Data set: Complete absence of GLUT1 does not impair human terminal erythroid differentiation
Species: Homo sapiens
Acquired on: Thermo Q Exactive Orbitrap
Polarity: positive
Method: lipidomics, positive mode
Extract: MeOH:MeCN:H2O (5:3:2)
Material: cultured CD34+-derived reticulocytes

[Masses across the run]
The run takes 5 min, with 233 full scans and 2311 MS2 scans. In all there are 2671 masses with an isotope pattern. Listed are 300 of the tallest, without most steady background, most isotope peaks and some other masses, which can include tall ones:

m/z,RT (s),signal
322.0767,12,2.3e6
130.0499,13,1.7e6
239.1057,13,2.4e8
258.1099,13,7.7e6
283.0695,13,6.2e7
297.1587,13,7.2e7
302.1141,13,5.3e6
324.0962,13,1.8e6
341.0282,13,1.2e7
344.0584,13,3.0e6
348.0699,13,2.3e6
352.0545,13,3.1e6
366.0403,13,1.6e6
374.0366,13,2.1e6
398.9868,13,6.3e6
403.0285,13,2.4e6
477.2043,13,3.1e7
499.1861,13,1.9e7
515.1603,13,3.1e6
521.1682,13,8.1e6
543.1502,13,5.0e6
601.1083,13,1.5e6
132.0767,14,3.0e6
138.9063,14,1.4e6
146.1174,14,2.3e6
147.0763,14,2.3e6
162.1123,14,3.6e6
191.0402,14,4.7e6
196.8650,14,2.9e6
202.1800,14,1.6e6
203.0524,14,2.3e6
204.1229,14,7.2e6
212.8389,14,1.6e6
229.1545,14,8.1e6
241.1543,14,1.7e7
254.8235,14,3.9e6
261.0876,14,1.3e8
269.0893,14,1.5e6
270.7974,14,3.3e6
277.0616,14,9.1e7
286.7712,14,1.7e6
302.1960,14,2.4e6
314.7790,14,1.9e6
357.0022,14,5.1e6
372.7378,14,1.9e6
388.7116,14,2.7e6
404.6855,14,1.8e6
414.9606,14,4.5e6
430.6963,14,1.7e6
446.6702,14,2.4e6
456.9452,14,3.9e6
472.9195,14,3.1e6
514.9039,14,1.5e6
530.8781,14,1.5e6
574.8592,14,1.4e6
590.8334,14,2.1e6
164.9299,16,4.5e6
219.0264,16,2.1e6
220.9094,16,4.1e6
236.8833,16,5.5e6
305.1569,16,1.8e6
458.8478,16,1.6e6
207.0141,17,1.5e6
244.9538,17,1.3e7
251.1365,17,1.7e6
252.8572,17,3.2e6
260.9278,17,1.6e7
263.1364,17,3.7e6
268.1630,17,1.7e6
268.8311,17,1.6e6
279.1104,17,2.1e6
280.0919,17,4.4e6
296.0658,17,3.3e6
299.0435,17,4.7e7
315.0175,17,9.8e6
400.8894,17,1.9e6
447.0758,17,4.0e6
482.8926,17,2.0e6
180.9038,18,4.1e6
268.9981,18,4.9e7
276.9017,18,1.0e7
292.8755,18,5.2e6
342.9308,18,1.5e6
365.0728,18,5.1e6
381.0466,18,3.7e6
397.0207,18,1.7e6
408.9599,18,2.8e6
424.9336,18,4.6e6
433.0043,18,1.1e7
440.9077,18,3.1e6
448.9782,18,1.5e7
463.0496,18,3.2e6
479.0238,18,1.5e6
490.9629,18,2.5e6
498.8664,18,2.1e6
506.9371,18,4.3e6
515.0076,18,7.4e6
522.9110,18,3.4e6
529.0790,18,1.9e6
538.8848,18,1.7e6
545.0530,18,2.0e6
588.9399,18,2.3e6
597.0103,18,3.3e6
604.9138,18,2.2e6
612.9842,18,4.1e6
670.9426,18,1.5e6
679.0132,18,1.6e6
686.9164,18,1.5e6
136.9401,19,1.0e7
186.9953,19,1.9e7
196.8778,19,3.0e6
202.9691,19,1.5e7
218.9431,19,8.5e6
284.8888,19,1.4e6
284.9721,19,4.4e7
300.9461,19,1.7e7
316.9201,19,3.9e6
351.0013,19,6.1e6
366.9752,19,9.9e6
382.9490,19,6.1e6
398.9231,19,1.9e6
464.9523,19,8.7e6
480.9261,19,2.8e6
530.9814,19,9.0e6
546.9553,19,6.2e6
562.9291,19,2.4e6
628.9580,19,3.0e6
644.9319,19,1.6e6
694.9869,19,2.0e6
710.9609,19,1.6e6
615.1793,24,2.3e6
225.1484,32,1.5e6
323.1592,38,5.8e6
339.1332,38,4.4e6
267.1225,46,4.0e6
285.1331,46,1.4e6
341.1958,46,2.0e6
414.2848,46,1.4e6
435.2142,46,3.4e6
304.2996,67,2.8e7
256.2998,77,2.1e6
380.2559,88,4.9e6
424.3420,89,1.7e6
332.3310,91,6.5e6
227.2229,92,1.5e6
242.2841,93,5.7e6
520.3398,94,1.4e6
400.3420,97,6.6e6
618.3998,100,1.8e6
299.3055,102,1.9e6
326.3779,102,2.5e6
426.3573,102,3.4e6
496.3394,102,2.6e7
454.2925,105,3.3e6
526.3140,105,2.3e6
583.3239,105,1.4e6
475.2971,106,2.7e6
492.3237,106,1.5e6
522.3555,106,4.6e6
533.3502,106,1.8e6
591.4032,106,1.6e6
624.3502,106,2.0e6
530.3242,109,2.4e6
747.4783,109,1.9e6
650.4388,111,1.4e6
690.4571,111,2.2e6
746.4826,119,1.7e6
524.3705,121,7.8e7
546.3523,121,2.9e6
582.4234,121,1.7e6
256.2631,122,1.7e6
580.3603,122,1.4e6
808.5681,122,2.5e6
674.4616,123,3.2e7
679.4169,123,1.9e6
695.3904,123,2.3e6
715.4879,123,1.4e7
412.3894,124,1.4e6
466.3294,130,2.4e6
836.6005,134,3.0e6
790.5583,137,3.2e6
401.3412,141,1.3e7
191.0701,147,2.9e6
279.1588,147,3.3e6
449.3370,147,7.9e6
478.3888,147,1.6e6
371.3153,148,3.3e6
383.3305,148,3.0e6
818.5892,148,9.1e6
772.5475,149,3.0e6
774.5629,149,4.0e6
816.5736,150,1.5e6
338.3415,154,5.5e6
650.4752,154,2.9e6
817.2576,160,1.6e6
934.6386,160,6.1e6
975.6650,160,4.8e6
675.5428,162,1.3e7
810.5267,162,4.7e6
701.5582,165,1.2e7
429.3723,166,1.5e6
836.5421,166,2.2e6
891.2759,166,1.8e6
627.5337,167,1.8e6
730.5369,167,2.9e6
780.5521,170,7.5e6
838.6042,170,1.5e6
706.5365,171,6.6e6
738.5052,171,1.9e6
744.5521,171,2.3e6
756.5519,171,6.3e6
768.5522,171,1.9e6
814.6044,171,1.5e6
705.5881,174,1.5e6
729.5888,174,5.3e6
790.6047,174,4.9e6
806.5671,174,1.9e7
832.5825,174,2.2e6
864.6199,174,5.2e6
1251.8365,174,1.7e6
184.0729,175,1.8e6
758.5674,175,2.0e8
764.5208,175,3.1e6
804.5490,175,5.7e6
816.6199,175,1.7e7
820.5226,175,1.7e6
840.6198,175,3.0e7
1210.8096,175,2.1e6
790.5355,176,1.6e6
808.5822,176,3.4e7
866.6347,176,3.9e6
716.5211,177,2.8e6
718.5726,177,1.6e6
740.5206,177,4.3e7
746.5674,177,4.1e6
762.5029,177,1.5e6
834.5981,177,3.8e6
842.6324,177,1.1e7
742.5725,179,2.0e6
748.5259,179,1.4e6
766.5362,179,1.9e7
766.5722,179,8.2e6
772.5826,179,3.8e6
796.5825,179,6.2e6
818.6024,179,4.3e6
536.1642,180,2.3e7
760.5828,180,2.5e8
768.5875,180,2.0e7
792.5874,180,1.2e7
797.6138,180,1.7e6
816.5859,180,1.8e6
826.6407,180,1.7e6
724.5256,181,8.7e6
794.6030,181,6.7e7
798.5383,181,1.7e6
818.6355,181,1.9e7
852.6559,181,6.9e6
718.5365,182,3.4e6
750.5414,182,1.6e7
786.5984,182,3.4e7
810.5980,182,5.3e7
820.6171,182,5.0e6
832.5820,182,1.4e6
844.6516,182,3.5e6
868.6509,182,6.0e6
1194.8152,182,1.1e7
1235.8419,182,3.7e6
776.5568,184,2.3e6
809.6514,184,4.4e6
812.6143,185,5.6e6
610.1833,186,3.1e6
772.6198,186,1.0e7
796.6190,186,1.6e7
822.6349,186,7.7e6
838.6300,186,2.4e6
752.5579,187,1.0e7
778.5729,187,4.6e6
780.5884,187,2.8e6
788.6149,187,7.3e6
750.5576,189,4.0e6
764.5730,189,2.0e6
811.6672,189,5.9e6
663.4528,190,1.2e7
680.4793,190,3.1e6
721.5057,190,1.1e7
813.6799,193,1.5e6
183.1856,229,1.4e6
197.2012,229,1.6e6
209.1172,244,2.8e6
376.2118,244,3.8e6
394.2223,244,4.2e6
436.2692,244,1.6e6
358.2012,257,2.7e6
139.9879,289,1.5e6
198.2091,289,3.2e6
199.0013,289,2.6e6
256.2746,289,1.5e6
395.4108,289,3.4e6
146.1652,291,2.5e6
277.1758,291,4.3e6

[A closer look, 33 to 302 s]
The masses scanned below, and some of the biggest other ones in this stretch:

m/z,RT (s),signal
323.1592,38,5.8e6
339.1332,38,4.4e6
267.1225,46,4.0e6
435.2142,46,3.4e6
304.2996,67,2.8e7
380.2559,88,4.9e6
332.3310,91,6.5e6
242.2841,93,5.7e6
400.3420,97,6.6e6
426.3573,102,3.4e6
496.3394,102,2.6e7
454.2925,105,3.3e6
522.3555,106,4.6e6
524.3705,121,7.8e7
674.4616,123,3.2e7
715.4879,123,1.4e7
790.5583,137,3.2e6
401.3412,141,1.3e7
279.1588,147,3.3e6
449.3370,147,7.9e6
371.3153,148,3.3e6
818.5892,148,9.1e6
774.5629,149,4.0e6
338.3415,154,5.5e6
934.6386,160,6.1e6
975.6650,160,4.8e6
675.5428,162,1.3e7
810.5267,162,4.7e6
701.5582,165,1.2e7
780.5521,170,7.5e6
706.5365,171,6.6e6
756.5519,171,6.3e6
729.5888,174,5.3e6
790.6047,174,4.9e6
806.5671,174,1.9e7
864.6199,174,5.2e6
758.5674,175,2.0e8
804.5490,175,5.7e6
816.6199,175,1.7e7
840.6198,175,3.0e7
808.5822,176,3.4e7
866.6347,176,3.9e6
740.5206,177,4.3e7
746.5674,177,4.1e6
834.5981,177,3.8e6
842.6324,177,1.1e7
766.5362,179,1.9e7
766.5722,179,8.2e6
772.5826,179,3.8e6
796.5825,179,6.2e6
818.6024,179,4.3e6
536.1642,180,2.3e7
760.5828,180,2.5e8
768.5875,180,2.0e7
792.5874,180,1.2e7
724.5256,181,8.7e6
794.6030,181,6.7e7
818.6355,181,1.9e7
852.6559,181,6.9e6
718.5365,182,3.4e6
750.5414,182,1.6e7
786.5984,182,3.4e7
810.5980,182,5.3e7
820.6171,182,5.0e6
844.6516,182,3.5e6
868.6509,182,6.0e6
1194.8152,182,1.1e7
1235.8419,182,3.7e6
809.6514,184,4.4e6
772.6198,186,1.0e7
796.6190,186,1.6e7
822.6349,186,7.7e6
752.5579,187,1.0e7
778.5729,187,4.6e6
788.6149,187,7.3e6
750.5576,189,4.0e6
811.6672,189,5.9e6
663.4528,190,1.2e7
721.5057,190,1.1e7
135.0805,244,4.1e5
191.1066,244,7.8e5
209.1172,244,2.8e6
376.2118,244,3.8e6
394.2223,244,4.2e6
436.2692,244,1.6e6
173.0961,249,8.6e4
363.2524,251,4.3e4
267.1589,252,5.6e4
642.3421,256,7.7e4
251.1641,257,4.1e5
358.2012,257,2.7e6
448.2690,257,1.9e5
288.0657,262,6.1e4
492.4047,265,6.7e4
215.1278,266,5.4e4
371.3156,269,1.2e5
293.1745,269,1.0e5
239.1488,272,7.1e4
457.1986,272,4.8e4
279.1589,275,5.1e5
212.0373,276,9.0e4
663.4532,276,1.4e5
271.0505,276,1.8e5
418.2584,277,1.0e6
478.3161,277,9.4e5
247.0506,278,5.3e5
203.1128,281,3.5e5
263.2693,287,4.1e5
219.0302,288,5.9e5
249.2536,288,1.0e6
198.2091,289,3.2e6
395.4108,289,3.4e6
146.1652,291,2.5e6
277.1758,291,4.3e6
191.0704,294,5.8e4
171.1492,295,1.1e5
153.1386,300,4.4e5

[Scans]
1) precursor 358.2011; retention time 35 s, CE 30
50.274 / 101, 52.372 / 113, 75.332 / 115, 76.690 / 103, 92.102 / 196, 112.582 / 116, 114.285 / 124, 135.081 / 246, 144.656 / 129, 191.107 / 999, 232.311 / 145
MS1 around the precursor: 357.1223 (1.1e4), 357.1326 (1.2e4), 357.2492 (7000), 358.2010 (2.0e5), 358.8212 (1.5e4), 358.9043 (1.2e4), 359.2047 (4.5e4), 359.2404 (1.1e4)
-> Assigned ions: 191.107 C12H15O2+, 135.081 C9H11O+. The ion is C21H28NO4+.

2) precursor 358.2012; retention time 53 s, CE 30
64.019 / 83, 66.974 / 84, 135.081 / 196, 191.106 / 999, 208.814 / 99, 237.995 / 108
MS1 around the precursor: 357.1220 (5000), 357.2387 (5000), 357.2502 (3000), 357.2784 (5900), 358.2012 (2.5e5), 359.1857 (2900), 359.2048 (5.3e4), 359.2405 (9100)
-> The ion is C21H28NO4+.

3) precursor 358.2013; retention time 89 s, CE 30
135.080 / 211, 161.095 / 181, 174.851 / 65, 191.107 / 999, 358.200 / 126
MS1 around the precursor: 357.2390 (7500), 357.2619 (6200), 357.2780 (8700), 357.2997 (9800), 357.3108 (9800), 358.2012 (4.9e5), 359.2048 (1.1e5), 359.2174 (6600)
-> [M+NH4]+ of C21H24O4, probably Bisphenol A diglycidyl ether, CC(C)(c1ccc(OCC2CO2)cc1)c1ccc(OCC2CO2)cc1. Likely class: Benzene and substituted derivatives.
Possible structures for C21H24O4 [M+NH4]+ (probability):
- Bisphenol A diglycidyl ether, CC(C)(c1ccc(OCC2CO2)cc1)c1ccc(OCC2CO2)cc1 0.90
- something else 0.10

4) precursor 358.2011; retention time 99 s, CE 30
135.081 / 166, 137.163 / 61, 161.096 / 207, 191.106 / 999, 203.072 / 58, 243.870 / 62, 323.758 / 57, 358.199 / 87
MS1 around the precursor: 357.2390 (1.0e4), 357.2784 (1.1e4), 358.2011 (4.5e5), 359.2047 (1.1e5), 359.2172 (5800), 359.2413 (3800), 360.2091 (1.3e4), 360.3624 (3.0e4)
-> [M+NH4]+ of C21H24O4, probably Bisphenol A diglycidyl ether, CC(C)(c1ccc(OCC2CO2)cc1)c1ccc(OCC2CO2)cc1. Likely class: Benzene and substituted derivatives.
Possible structures for C21H24O4 [M+NH4]+ (probability):
- Bisphenol A diglycidyl ether, CC(C)(c1ccc(OCC2CO2)cc1)c1ccc(OCC2CO2)cc1 0.88
- something else 0.12

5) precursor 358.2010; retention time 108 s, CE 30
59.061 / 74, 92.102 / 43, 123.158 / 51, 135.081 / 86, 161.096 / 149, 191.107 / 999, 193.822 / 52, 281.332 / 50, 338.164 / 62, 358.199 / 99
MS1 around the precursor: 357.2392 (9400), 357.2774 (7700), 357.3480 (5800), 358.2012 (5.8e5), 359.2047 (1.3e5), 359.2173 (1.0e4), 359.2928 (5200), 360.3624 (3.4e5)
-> Assigned product ions: 191.107 C12H15O2+, 161.096 C11H13O+, 135.081 C9H11O+. [M+NH4]+ of C21H24O4, probably Bisphenol A diglycidyl ether, CC(C)(c1ccc(OCC2CO2)cc1)c1ccc(OCC2CO2)cc1. Likely class: Benzene and substituted derivatives.
Possible structures for C21H24O4 [M+NH4]+ (probability):
- Bisphenol A diglycidyl ether, CC(C)(c1ccc(OCC2CO2)cc1)c1ccc(OCC2CO2)cc1 0.88
- something else 0.12

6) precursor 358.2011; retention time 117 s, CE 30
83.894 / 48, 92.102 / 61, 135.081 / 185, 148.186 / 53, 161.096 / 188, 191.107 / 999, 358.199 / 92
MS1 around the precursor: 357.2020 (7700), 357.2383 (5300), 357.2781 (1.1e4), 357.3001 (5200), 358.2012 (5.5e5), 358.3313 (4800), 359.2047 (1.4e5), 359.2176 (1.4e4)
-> Peaks explained: 191.107 C12H15O2+, 161.096 C11H13O+, 135.081 C9H11O+. [M+NH4]+ of C21H24O4, probably Bisphenol A diglycidyl ether, CC(C)(c1ccc(OCC2CO2)cc1)c1ccc(OCC2CO2)cc1. Likely class: Benzene and substituted derivatives.
Possible structures for C21H24O4 [M+NH4]+ (probability):
- Bisphenol A diglycidyl ether, CC(C)(c1ccc(OCC2CO2)cc1)c1ccc(OCC2CO2)cc1 0.89
- something else 0.11

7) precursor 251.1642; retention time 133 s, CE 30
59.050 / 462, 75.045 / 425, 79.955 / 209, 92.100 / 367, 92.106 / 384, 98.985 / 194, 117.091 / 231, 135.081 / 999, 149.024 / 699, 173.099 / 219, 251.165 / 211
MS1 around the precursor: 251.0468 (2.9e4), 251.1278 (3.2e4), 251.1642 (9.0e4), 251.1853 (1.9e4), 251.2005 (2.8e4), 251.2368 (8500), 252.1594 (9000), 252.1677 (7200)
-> The ion is C15H23O3+. A better scan would help confirm this. The spectrum may be mixed.
Possible structures for C15H22O3 [M+H]+ (probability):
- Gemfibrozil, Cc1ccc(C)c(OCCCC(C)(C)C(=O)O)c1 0.13
- something else 0.87

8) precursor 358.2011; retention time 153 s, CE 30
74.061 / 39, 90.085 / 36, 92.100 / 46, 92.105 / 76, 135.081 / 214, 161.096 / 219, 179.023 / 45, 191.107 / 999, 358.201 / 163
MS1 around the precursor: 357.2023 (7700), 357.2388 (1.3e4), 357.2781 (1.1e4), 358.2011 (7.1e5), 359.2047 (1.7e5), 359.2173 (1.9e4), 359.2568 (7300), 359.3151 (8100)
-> [M+NH4]+ of C21H24O4, probably Bisphenol A diglycidyl ether, CC(C)(c1ccc(OCC2CO2)cc1)c1ccc(OCC2CO2)cc1. Likely class: Benzene and substituted derivatives.
Possible structures for C21H24O4 [M+NH4]+ (probability):
- Bisphenol A diglycidyl ether, CC(C)(c1ccc(OCC2CO2)cc1)c1ccc(OCC2CO2)cc1 0.88
- something else 0.12

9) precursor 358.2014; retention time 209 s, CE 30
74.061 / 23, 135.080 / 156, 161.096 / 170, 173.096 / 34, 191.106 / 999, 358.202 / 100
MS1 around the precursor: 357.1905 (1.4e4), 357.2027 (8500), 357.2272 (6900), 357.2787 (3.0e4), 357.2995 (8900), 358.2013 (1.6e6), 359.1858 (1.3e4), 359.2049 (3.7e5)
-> C21H24O4, seen as [M+NH4]+. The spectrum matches Bisphenol A diglycidyl ether, CC(C)(c1ccc(OCC2CO2)cc1)c1ccc(OCC2CO2)cc1 (MSI level 2). (Benzenoids / Benzene and substituted derivatives)

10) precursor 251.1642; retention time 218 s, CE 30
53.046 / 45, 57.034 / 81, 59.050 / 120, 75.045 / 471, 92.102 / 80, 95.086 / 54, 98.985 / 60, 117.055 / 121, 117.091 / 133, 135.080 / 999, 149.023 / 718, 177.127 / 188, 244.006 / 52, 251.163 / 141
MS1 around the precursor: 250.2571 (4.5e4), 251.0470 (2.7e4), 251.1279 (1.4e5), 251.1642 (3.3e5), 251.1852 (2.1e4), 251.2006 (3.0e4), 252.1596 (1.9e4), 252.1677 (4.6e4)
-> Assigned ions: 177.127 C12H17O+, 135.080 C9H11O+, 117.091 C6H13O2+, 75.045 C3H7O2+. The ion is C15H23O3+. Possibly formed in the source.

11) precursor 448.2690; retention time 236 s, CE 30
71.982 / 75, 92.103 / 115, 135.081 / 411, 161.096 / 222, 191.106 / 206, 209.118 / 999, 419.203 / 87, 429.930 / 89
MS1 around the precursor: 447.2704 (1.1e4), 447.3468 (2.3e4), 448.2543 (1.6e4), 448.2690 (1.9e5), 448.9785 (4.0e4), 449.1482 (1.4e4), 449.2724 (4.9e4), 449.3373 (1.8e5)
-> The ion is C25H38NO6+. This ion alone may not settle the call.

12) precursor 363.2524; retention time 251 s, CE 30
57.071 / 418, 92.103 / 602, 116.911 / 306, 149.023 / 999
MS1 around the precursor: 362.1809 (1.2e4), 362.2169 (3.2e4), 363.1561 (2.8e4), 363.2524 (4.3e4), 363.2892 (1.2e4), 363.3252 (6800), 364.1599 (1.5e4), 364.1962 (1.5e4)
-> Fragments: 149.023 C8H5O3+, 57.071 C4H9+. Ion formula probably C22H35O4+. Likely class: Benzene and substituted derivatives. The spectrum may be mixed.

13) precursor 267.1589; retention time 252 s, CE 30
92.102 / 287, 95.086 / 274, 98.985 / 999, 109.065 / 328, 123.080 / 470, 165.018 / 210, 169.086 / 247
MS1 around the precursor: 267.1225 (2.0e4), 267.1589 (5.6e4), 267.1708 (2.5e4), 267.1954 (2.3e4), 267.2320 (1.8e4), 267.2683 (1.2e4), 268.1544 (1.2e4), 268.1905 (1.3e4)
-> The ion is C15H23O4+. Some main peaks are unassigned, so the spectrum may be mixed. The spectrum may be mixed.

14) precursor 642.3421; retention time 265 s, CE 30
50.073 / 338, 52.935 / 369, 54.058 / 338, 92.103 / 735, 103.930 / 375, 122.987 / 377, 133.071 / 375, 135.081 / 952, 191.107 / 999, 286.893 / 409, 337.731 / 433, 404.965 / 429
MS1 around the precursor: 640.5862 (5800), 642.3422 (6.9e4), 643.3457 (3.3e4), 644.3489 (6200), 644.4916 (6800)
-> Ion formula probably C39H48NO7+. Some main peaks are unassigned, so the spectrum may be mixed.

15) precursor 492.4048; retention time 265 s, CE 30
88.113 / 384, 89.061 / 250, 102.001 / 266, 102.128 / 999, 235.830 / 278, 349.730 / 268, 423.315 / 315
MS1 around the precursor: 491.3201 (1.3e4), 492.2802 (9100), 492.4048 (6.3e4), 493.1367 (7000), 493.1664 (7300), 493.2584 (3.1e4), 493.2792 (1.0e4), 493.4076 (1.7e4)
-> Fragments: 102.128 C6H16N+, 88.113 C5H14N+. Ion formula probably C30H54NO4+.

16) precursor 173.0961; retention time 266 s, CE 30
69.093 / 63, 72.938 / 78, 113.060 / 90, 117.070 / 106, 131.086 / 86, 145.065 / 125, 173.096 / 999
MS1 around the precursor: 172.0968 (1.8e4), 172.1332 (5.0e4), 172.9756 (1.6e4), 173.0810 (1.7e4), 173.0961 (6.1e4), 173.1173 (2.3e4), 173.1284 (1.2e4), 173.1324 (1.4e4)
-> Neutral losses: C2H4 to 145.065, C2H2O to 131.086. Assigned product ions: 145.065 C10H9O+, 117.070 C9H9+. C12H13O+; most likely C12H12O as [M+H]+. No structure assigned. The spectrum may be mixed.
Possible structures for C12H12O [M+H]+ (probability):
- 2-ethoxynaphthalene, CCOc1ccc2ccccc2c1 0.49
- 1-ethoxynaphthalene, CCOc1cccc2ccccc12 0.07
- 2,3,3a,5-tetrahydro-1H-acenaphthylen-4-one, O=C1Cc2cccc3c2C(CC3)C1 0.05
- something else 0.39

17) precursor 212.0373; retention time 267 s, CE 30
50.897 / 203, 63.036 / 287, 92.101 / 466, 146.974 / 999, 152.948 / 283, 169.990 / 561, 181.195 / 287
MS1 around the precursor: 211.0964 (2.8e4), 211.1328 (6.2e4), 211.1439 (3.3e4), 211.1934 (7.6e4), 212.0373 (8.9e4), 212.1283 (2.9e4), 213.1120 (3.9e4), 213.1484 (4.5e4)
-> Reads as iron adduct ion (FeC8H14NO2+). A better scan would help confirm this. The spectrum may be mixed.

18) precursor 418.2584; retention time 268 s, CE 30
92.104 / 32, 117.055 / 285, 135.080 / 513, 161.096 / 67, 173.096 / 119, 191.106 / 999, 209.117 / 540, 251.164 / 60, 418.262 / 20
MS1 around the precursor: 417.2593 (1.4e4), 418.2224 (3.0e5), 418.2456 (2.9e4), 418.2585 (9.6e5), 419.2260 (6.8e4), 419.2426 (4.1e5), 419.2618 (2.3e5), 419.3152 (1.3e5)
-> Ion formula probably C24H36NO5+. This ion alone may not settle the call.

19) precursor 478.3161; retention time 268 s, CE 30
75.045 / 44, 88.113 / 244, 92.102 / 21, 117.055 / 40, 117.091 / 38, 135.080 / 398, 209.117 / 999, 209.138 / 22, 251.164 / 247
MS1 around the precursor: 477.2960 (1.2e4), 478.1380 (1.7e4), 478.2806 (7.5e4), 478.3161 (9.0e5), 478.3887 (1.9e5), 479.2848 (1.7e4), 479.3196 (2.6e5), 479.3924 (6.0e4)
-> Assigned product ions: 135.080 C9H11O+, 117.055 C5H9O3+, 75.045 C3H7O2+. Ion formula probably C27H44NO6+.

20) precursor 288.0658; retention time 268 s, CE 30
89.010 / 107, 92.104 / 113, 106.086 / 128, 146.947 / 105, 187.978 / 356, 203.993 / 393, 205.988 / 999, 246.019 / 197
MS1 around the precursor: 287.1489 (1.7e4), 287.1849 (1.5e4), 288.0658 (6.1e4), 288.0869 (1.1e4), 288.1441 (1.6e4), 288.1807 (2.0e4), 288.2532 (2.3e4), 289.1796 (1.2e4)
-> Unknown. The spectrum may be mixed.

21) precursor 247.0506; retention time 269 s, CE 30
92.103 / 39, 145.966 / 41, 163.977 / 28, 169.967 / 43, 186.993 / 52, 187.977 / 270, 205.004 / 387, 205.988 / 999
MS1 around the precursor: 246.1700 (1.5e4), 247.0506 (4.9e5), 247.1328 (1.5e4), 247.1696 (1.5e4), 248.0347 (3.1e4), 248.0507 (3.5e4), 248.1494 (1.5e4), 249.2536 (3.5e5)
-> Likely inorganic or metal-containing ion.

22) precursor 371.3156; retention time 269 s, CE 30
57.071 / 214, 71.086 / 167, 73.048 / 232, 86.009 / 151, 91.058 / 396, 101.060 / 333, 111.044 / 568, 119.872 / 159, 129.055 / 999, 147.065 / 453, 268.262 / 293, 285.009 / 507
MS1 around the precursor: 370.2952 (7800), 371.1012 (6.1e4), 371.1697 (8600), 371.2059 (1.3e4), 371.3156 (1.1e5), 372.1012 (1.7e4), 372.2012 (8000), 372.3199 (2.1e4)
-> [M+H]+ of C22H42O4, probably Di(2-ethylhexyl) adipate, CCCCC(CC)COC(=O)CCCCC(=O)OCC(CC)CCCC. Likely class: Fatty Acyls. The spectrum may be mixed.
Possible structures for C22H42O4 [M+H]+ (probability):
- Di(2-ethylhexyl) adipate, CCCCC(CC)COC(=O)CCCCC(=O)OCC(CC)CCCC 0.71
- Dioctyl adipate, CCCCCCCCOC(=O)CCCCC(=O)OCCCCCCCC 0.07
- something else 0.22

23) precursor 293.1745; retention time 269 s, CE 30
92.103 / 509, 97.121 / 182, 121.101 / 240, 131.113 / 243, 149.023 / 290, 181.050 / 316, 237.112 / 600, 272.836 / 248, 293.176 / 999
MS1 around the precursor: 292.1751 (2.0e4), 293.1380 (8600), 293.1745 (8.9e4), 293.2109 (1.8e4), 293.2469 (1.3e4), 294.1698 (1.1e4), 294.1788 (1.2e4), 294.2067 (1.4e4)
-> Neutral losses: C4H8 to 237.112. Ion formula probably C17H25O4+.

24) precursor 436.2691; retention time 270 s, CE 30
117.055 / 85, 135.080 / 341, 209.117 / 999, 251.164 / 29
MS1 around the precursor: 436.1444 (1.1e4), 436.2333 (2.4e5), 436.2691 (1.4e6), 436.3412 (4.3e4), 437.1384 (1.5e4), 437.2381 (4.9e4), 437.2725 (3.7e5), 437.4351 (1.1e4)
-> [M+NH4]+ of C24H34O6, probably CC(C)OCC(O)COc1ccc(C(C)(C)c2ccc(OCC(O)CO)cc2)cc1. Likely class: Benzene and substituted derivatives.
Possible structures for C24H34O6 [M+NH4]+ (probability):
- CC(C)OCC(O)COc1ccc(C(C)(C)c2ccc(OCC(O)CO)cc2)cc1 0.78
- something else 0.22

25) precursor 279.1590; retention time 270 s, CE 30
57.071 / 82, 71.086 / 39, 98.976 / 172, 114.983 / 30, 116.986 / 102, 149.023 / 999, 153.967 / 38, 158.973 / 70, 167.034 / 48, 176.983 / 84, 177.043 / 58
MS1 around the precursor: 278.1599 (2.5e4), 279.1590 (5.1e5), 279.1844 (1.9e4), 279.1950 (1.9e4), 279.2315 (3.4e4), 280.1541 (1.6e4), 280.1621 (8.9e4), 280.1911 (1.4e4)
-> [M+H]+ of C16H22O4; best candidate, uncertain: MEHP, CCCCC(CC)COC(=O)c1ccccc1C(=O)O. Likely class: Benzene and substituted derivatives.
Possible structures for C16H22O4 [M+H]+ (probability):
- MEHP, CCCCC(CC)COC(=O)c1ccccc1C(=O)O 0.55
- Dibutyl phthalate, CCCCOC(=O)c1ccccc1C(=O)OCCCC 0.08
- Octyl hydrogen phthalate, CCCCCCCCOC(=O)c1ccccc1C(=O)O 0.06
- Diisobutyl phthalate, CC(C)COC(=O)c1ccccc1C(=O)OCC(C)C 0.04
- something else 0.27

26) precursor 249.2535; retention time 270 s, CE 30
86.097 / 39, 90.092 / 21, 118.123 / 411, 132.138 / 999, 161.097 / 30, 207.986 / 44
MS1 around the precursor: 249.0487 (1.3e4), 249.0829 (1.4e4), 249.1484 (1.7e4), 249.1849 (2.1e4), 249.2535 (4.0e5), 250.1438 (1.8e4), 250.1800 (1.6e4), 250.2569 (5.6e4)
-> No confident match or formula.

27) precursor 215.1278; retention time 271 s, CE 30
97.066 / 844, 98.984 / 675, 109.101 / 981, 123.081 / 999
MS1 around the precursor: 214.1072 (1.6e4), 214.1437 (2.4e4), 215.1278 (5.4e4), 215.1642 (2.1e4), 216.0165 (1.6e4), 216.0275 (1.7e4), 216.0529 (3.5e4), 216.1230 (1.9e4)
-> Fragment formulas: 123.081 C8H11O+, 109.101 C8H13+, 97.066 C6H9O+. Ion formula probably C11H19O4+. The spectrum may be mixed.

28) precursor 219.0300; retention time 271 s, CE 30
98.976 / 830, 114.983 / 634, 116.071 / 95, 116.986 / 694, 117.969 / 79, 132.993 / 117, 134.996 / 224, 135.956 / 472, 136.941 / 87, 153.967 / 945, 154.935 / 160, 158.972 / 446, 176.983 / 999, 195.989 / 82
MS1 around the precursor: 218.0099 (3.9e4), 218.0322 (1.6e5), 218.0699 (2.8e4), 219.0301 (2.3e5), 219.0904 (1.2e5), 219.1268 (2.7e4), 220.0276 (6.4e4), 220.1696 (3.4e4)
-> Likely inorganic or metal-containing ion. The spectrum may be mixed.

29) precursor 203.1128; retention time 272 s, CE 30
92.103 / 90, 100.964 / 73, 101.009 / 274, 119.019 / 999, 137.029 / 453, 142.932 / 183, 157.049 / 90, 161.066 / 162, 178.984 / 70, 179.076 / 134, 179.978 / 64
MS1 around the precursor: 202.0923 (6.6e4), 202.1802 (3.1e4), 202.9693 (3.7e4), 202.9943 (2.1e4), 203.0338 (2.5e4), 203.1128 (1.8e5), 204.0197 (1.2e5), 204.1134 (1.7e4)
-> Reads as magnesium adduct ion (MgC8H19O4+). The spectrum may be mixed.

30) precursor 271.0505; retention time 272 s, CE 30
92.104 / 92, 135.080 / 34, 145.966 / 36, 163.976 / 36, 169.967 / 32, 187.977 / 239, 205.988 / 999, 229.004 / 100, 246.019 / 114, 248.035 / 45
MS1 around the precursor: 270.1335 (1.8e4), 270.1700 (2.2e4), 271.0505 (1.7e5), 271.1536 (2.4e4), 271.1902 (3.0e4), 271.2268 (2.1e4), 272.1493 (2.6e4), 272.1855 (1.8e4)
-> Likely inorganic or metal-containing ion.

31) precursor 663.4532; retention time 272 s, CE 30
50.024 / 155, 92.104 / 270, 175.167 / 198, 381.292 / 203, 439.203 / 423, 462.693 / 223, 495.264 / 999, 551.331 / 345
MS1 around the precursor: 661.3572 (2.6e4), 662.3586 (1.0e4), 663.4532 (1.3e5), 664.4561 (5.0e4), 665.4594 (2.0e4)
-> Assigned ions: 551.331 C34H48O4P+, 439.203 C26H32O4P+. [M+H]+ of C42H63O4P; best candidate, uncertain: Tris(2,4-di-tert-butylphenyl)phosphate, CC(C)(C)c1ccc(OP(=O)(Oc2ccc(C(C)(C)C)cc2C(C)(C)C)Oc2ccc(C(C)(C)C)cc2C(C)(C)C)c(C(C)(C)C)c1.

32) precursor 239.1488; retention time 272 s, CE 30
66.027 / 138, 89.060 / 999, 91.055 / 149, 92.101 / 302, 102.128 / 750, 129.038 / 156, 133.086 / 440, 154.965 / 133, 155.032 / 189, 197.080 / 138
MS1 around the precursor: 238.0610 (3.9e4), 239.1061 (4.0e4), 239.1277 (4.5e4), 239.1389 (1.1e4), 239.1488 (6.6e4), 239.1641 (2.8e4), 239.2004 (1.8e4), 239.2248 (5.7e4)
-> [M+H]+ of C10H22O6; best candidate, uncertain: pentaethylene glycol, OCCOCCOCCOCCOCCO. The spectrum may be mixed.

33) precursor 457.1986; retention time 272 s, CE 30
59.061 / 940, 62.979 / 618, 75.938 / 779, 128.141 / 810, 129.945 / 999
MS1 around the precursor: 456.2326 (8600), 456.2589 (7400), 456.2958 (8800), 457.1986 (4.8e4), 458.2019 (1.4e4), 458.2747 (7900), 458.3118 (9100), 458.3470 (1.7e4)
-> The ion is C24H34KO6+. This ion alone may not settle the call. Some main peaks are unassigned, so the spectrum may be mixed.

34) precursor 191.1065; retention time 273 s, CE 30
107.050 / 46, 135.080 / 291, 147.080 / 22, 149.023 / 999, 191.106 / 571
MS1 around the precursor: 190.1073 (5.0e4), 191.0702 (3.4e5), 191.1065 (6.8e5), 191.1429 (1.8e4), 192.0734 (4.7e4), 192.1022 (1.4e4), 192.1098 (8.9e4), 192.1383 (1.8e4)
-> The ion is C12H15O2+. This ion alone may not settle the call. Some main peaks are unassigned, so the spectrum may be mixed.

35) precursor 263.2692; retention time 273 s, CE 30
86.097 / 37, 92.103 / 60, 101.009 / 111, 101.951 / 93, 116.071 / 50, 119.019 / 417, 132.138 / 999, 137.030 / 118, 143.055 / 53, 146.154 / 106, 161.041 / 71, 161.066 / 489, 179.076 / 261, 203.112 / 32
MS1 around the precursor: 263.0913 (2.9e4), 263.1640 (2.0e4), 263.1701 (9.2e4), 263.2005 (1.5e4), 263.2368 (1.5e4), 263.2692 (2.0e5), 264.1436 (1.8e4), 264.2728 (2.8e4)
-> Assigned ions: 146.154 C8H20NO+, 132.138 C7H18NO+. Ion formula probably C14H35N2O2+. Some main peaks are unassigned, so the spectrum may be mixed. The spectrum may be mixed.

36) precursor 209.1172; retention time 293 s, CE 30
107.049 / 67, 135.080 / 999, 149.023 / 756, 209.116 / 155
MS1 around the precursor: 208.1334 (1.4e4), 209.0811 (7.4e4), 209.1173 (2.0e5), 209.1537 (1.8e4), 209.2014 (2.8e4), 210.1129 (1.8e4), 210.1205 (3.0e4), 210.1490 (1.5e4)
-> This mass peaks at the same time as that of scan 24, which has this ion among its fragments, so it may be a piece broken off in the ion source. Going by this scan only: The ion is C12H17O3+. Possibly formed in the source.

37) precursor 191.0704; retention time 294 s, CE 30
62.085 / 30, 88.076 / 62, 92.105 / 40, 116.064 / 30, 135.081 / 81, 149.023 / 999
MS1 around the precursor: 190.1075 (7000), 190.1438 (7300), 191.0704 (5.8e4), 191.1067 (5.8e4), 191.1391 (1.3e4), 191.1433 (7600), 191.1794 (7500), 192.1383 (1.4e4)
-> The ion is C11H11O3+.
Possible structures for C11H12O4 [M+H-H2O]+ (probability):
- 2-propoxycarbonylbenzoic acid, CCCOC(=O)c1ccccc1C(=O)O 0.13
- something else 0.87

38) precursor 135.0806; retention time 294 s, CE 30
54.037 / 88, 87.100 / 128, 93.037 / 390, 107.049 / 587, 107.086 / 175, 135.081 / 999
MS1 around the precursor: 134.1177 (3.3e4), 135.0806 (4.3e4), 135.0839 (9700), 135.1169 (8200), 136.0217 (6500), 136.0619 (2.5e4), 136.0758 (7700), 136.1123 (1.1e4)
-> This mass peaks at the same time as that of scan 24, whose fragments include this mass, so it may be a piece formed before the scan. Without that clue: The ion is C9H11O+.
Possible structures for C9H10O [M+H]+ (probability):
- 6-prop-2-enylcyclohexa-2,4-dien-1-one, C=CCC1C=CC=CC1=O 0.14
- 6-cyclopropylcyclohexa-2,4-dien-1-one, O=C1C=CC=CC1C1CC1 0.05
- Allyl phenyl ether, C=CCOc1ccccc1 0.05
- something else 0.76

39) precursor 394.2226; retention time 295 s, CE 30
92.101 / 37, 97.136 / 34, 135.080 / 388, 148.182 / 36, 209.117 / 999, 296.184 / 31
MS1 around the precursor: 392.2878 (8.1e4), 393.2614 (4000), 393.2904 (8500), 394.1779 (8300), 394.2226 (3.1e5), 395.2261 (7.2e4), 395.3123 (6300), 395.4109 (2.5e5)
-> C21H28O6, seen as [M+NH4]+; assigned to Bisphenol A bis(2,3-dihydroxypropyl) ether, CC(C)(c1ccc(OCC(O)CO)cc1)c1ccc(OCC(O)CO)cc1. Likely class: Benzene and substituted derivatives.
Possible structures for C21H28O6 [M+NH4]+ (probability):
- Bisphenol A bis(2,3-dihydroxypropyl) ether, CC(C)(c1ccc(OCC(O)CO)cc1)c1ccc(OCC(O)CO)cc1 0.93
- something else 0.07

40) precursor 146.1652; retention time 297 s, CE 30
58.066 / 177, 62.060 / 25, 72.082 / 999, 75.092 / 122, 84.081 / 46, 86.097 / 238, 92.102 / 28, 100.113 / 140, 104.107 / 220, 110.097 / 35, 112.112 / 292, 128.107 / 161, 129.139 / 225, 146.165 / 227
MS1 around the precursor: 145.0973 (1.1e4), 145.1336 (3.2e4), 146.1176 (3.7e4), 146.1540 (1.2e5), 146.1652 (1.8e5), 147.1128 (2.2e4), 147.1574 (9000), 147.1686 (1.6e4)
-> Assigned product ions: 86.097 C5H12N+, 72.082 C4H10N+. spermidine, NCCCCNCCCN or a close isomer (C7H19N3, [M+H]+). Likely class: Organonitrogen compounds.
Possible structures for C7H19N3 [M+H]+ (probability):
- spermidine, NCCCCNCCCN 0.45
- something else 0.55

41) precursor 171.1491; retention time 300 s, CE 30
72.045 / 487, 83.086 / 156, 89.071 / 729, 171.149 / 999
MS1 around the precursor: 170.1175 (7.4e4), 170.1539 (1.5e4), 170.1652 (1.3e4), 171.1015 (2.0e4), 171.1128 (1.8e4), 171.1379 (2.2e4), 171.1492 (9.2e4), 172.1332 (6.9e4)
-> C9H19N2O+; most likely C9H18N2O as [M+H]+. No structure assigned.
Possible structures for C9H18N2O [M+H]+ (probability):
- 3-Cyclohexyl-1,1-dimethylurea, CN(C)C(=O)NC1CCCCC1 0.14
- something else 0.86

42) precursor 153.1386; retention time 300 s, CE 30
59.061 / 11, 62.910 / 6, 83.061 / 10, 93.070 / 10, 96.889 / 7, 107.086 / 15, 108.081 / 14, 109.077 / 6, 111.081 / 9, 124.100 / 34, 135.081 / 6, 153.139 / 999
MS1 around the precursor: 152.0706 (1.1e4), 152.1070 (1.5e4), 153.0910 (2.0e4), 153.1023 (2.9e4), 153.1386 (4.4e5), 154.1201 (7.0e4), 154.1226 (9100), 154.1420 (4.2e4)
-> Neutral losses: C2H7N to 108.081. Assigned product ions: 108.081 C7H10N+, 107.086 C8H11+, 93.070 C7H9+, 59.061 C2H7N2+. Ion formula probably C9H17N2+.

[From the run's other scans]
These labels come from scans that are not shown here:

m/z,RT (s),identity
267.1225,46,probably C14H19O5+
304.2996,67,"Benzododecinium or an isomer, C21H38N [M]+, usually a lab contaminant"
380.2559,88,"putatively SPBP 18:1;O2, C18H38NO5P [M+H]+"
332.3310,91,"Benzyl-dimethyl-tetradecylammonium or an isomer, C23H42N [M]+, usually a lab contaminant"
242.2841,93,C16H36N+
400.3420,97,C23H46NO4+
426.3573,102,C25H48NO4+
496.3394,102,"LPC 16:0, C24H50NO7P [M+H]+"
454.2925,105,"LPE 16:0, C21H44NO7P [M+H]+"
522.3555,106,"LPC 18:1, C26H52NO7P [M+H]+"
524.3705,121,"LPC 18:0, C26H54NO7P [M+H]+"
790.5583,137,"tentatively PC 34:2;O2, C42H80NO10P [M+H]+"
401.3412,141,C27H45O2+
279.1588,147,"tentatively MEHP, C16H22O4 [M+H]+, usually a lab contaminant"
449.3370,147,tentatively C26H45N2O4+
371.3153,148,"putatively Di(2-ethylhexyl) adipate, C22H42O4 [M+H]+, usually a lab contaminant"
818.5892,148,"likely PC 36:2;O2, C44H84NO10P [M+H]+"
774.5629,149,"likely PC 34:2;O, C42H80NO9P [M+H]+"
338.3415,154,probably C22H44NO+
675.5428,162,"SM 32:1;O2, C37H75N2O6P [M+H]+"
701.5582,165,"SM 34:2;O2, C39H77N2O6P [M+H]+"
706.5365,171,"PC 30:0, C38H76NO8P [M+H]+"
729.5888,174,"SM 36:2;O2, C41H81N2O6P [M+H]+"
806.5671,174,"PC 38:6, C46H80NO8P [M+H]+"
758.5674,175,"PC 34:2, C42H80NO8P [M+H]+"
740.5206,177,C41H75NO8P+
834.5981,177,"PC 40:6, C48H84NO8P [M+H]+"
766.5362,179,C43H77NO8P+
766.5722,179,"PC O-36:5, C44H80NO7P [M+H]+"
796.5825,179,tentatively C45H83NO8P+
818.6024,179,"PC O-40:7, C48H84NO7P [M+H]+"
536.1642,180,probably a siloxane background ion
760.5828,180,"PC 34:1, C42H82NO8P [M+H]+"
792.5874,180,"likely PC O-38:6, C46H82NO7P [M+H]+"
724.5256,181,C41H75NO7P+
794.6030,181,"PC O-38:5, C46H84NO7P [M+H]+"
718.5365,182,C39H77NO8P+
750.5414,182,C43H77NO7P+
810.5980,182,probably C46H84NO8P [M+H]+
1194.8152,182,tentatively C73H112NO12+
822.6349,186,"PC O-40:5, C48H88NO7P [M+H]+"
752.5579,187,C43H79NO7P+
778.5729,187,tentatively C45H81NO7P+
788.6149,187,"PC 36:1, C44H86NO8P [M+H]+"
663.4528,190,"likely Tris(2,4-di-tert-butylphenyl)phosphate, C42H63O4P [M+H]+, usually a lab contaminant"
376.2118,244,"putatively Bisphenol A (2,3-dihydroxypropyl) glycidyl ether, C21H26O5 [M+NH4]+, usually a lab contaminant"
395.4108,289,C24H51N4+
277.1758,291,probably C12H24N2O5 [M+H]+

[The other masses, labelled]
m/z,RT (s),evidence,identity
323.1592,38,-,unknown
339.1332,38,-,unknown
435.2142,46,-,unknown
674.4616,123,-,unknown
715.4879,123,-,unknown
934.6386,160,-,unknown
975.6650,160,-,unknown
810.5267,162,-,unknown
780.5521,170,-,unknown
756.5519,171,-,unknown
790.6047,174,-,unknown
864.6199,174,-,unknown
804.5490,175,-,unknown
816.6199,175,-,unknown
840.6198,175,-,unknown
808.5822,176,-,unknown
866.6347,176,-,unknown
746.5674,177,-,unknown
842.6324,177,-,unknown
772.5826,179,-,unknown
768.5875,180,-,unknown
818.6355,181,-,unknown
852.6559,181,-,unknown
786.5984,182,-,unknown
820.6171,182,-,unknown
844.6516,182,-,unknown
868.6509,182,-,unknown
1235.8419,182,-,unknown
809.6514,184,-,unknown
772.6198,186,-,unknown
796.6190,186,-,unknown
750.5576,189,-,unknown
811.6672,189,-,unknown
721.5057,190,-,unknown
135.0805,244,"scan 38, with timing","C9H11O+, probably an in-source fragment of the molecule that gives 394.2223 (Bisphenol A bis(2,3-dihydroxypropyl) ether), usually a lab contaminant"
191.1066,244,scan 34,probably C12H15O2+ (the spectrum may be mixed)
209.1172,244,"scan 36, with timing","C12H17O3+, probably an in-source fragment of the molecule that gives 394.2223 (Bisphenol A bis(2,3-dihydroxypropyl) ether), usually a lab contaminant"
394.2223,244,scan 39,"Bisphenol A bis(2,3-dihydroxypropyl) ether, C21H28O6 [M+NH4]+, usually a lab contaminant"
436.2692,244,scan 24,"likely CC(C)OCC(O)COc1ccc(C(C)(C)c2ccc(OCC(O)CO)cc2)cc1, C24H34O6 [M+NH4]+, usually a lab contaminant"
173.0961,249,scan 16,probably C12H12O [M+H]+ (the spectrum may be mixed)
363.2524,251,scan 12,tentatively C22H35O4+ (the spectrum may be mixed)
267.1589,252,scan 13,probably C15H23O4+ (the spectrum may be mixed)
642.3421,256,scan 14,tentatively C39H48NO7+ (the spectrum may be mixed)
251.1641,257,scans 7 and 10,probably C15H23O3+ (the spectrum may be mixed)
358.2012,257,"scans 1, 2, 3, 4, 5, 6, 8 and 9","likely Bisphenol A diglycidyl ether, C21H24O4 [M+NH4]+, usually a lab contaminant"
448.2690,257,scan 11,probably C25H38NO6+
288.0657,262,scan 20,unknown
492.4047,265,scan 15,tentatively C30H54NO4+
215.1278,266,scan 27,tentatively C11H19O4+ (the spectrum may be mixed)
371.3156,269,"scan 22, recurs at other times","likely Di(2-ethylhexyl) adipate, C22H42O4 [M+H]+ (the spectrum may be mixed), usually a lab contaminant (perhaps background, or a peak's tail)"
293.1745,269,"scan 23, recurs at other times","tentatively C17H25O4+ (perhaps background, or a peak's tail)"
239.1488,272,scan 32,"tentatively pentaethylene glycol, C10H22O6 [M+H]+ (the spectrum may be mixed), usually a lab contaminant"
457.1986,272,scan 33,probably C24H34KO6+ (the spectrum may be mixed)
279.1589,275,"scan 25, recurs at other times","tentatively MEHP, C16H22O4 [M+H]+, usually a lab contaminant (perhaps background, or a peak's tail)"
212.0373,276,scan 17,probably an iron adduct ion
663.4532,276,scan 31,"tentatively Tris(2,4-di-tert-butylphenyl)phosphate, C42H63O4P [M+H]+, usually a lab contaminant"
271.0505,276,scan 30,probably an inorganic or metal-containing ion
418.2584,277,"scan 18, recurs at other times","tentatively C24H36NO5+ (perhaps background, or a peak's tail)"
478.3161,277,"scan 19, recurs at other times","tentatively C27H44NO6+ (perhaps background, or a peak's tail)"
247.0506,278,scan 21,probably an inorganic or metal-containing ion
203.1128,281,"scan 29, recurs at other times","probably a magnesium adduct ion (perhaps background, or a peak's tail)"
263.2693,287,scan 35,tentatively C14H35N2O2+ (the spectrum may be mixed)
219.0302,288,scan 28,probably an inorganic or metal-containing ion
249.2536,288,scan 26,unknown
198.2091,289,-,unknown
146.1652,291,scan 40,"spermidine or an isomer, C7H19N3 [M+H]+"
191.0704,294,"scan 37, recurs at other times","C11H11O3+ (perhaps background, or a peak's tail)"
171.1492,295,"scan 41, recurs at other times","probably C9H18N2O [M+H]+ (perhaps background, or a peak's tail)"
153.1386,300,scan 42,tentatively C9H17N2+

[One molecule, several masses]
- At 244 s, 3 masses probably come from one molecule, Bisphenol A bis(2,3-dihydroxypropyl) ether (C21H28O6), usually a lab contaminant: 394.2223 [M+NH4]+, 135.0805 fragment and 209.1172 fragment.